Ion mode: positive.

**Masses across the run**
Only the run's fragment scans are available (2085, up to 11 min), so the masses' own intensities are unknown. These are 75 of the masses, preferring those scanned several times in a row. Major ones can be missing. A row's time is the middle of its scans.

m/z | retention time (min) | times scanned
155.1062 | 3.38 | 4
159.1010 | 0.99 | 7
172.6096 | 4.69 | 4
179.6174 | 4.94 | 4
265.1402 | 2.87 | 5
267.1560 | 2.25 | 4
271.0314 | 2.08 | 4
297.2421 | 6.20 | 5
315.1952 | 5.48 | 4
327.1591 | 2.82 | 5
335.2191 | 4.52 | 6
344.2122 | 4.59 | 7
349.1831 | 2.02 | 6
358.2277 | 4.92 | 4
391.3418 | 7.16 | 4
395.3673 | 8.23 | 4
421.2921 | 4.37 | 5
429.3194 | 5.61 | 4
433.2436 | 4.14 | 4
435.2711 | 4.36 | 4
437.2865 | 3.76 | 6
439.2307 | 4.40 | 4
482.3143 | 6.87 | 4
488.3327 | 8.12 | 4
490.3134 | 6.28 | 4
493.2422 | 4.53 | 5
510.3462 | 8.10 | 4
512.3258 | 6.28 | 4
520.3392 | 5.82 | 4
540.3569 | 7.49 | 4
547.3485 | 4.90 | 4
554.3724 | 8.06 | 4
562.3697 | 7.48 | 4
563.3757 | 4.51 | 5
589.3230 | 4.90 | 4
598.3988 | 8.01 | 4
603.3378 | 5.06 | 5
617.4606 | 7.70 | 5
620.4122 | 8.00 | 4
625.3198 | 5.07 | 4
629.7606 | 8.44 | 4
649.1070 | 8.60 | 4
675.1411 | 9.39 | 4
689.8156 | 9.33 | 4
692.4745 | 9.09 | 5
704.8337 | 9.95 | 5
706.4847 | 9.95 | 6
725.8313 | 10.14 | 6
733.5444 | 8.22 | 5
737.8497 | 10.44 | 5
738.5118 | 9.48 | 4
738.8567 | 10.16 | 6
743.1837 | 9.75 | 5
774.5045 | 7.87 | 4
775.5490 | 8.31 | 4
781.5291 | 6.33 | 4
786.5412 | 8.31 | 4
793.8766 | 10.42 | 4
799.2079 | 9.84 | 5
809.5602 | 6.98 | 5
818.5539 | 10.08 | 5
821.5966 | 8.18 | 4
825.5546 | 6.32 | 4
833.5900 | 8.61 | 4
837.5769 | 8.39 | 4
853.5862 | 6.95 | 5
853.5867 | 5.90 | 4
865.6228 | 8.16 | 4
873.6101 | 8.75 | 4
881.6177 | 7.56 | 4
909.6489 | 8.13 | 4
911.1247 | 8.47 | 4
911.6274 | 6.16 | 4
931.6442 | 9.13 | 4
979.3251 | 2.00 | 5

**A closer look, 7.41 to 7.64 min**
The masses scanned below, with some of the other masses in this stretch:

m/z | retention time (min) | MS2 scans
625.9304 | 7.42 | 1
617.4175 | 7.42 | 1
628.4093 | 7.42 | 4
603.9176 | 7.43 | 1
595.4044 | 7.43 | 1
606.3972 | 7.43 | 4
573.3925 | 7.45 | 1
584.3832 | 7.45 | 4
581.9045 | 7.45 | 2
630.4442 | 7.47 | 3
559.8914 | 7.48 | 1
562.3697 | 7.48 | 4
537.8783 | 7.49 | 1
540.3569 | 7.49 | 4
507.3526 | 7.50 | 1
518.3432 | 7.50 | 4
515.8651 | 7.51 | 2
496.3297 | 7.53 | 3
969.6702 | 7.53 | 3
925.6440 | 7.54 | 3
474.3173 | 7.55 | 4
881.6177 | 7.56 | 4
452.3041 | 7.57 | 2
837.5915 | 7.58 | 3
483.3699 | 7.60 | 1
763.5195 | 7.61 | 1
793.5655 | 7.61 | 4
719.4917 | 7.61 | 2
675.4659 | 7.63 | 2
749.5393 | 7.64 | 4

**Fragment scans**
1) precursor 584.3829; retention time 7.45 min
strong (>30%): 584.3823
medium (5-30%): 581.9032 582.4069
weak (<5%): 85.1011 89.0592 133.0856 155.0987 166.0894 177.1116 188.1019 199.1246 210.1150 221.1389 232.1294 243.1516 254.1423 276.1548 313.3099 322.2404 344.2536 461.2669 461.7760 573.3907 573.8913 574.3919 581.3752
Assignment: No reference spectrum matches. Formula: undetermined. By mass alone: 133.0856 C6H13O3+, 89.0592 C4H9O2+, 85.1011 C6H13+. Often a marker: 133.0856 (polyethylene glycol unit), 89.0592 (polyethylene glycol unit); isomers are possible.

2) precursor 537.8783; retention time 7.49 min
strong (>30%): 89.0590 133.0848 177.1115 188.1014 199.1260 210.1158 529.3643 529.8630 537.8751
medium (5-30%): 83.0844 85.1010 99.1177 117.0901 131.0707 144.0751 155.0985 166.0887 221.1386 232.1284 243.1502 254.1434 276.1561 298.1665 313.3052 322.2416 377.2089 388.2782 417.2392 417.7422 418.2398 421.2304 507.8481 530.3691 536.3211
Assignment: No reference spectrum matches. Formula: undetermined. By mass alone: 131.0707 C6H11O3+, 89.0590 C4H9O2+, 85.1010 C6H13+. Often a marker: 89.0590 (polyethylene glycol unit); isomers are possible.

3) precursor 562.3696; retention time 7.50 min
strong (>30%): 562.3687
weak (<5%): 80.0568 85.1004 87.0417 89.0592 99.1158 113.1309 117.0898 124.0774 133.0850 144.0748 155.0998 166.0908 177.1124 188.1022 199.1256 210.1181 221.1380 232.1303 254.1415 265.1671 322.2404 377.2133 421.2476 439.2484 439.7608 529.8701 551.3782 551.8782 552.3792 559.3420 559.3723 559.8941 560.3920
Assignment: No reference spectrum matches. Formula: undetermined. By mass alone: 89.0592 C4H9O2+, 85.1004 C6H13+. Often a marker: 89.0592 (polyethylene glycol unit); isomers are possible.

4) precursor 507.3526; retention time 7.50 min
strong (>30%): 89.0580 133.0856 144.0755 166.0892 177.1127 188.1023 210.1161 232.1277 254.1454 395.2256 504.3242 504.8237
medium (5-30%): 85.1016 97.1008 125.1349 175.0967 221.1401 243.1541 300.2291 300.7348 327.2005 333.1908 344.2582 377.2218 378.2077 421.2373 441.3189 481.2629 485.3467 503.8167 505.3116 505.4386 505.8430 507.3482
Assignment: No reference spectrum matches. Formula: undetermined. By mass alone: 133.0856 C6H13O3+, 97.1008 C7H13+, 85.1016 C6H13+. Often a marker: 133.0856 (polyethylene glycol unit); isomers are possible.

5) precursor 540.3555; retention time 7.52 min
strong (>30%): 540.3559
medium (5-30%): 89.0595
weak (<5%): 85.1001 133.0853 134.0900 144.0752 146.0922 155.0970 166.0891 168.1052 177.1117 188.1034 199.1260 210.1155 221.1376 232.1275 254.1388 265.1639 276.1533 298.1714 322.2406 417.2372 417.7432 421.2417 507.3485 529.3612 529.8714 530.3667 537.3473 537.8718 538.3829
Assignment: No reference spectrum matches. Formula: undetermined. By mass alone: 146.0922 C5H12N3O2+, 89.0595 C4H9O2+. Often a marker: 89.0595 (polyethylene glycol unit); isomers are possible.

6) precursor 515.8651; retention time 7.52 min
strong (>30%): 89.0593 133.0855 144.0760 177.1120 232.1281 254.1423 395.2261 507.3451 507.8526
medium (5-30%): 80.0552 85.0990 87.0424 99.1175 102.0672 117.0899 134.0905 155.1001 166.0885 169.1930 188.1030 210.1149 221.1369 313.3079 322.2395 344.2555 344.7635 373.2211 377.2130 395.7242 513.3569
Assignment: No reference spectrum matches. Formula: undetermined. By mass alone: 144.0760 C5H10N3O2+, 133.0855 C6H13O3+, 89.0593 C4H9O2+. Often a marker: 133.0855 (polyethylene glycol unit), 89.0593 (polyethylene glycol unit); isomers are possible.

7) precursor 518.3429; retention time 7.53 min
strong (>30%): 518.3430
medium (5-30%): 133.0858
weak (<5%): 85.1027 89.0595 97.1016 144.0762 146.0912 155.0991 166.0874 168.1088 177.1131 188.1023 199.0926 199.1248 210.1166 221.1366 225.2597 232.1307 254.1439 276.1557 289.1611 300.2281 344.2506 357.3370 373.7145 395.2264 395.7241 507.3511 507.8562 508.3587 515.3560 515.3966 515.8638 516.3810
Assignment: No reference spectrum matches. Formula: undetermined. By mass alone: 144.0762 C5H10N3O2+, 133.0858 C6H13O3+, 97.1016 C7H13+, 89.0595 C4H9O2+. Often a marker: 133.0858 (polyethylene glycol unit), 89.0595 (polyethylene glycol unit); isomers are possible.

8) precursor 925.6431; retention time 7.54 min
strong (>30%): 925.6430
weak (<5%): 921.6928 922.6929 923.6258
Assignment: Ion formula probably C46H94NaO16+. Another ion of the same compound would help confirm this.

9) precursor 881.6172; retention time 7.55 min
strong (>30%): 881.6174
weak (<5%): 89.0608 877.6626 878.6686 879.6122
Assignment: Ion formula probably C44H90NaO15+. Another ion of the same compound would help confirm this.

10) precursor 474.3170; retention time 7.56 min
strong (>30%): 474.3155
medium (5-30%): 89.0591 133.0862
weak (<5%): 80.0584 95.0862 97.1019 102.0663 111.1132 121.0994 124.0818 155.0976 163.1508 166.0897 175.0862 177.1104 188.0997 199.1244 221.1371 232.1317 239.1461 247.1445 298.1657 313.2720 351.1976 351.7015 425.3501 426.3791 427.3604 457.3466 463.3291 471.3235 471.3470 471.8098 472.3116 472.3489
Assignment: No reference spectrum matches. Formula: undetermined. By mass alone: 133.0862 C6H13O3+, 89.0591 C4H9O2+. Often a marker: 133.0862 (polyethylene glycol unit), 89.0591 (polyethylene glycol unit); isomers are possible.

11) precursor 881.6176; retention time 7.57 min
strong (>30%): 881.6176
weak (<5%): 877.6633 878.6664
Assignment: Ion formula C44H90NaO15+; adduct and structure open. Another ion of the same compound would help confirm this.

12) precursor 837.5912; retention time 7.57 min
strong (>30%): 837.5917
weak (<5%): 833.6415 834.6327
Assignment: Ion formula probably C42H86NaO14+. Another ion of the same compound would help confirm this.

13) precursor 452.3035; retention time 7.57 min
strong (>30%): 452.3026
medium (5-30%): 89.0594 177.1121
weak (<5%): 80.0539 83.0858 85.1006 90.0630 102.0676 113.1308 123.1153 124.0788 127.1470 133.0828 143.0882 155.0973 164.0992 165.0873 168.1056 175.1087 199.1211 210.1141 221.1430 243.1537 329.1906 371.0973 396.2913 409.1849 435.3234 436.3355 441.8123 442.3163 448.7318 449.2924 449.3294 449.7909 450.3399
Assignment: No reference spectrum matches. Formula: undetermined. By mass alone: 89.0594 C4H9O2+, 85.1006 C6H13+, 83.0858 C6H11+. Often a marker: 89.0594 (polyethylene glycol unit); isomers are possible.

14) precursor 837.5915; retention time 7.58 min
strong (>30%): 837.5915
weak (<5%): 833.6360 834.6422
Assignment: Ion formula probably C42H86NaO14+. Another ion of the same compound would help confirm this.

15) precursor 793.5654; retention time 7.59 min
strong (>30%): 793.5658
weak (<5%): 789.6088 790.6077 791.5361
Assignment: Ion formula probably C40H82NaO13+. Another ion of the same compound would help confirm this.

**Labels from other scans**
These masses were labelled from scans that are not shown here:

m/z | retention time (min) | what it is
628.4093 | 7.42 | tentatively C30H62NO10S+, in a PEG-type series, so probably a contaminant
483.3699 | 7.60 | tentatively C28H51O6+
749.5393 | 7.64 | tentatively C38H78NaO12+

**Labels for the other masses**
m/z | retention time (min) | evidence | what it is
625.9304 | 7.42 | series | probably an ethoxylated polymer, in a series with steps of C2H4O
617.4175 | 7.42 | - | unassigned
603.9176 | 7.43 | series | probably an ethoxylated polymer, in a series with steps of C2H4O
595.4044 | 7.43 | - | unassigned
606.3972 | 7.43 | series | probably an ethoxylated polymer, in a series with steps of C2H4O
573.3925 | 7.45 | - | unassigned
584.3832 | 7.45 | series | probably an ethoxylated polymer, in a series with steps of C2H4O
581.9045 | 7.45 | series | probably an ethoxylated polymer, in a series with steps of C2H4O
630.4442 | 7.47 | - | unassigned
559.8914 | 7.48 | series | probably an ethoxylated polymer, in a series with steps of C2H4O
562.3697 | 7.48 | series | probably an ethoxylated polymer, in a series with steps of C2H4O
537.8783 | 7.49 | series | probably an ethoxylated polymer, in a series with steps of C2H4O
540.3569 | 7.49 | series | probably an ethoxylated polymer, in a series with steps of C2H4O
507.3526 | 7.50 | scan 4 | unassigned
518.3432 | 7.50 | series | probably an ethoxylated polymer, in a series with steps of C2H4O
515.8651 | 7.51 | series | probably an ethoxylated polymer, in a series with steps of C2H4O
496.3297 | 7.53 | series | probably an ethoxylated polymer, in a series with steps of C2H4O
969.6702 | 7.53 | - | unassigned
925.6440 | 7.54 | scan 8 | tentatively C46H94NaO16+
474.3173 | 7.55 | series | probably an ethoxylated polymer, in a series with steps of C2H4O
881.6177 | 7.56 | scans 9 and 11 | tentatively C44H90NaO15+
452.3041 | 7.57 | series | probably an ethoxylated polymer, in a series with steps of C2H4O
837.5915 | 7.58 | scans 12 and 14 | tentatively C42H86NaO14+
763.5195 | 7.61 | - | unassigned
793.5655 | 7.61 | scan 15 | tentatively C40H82NaO13+
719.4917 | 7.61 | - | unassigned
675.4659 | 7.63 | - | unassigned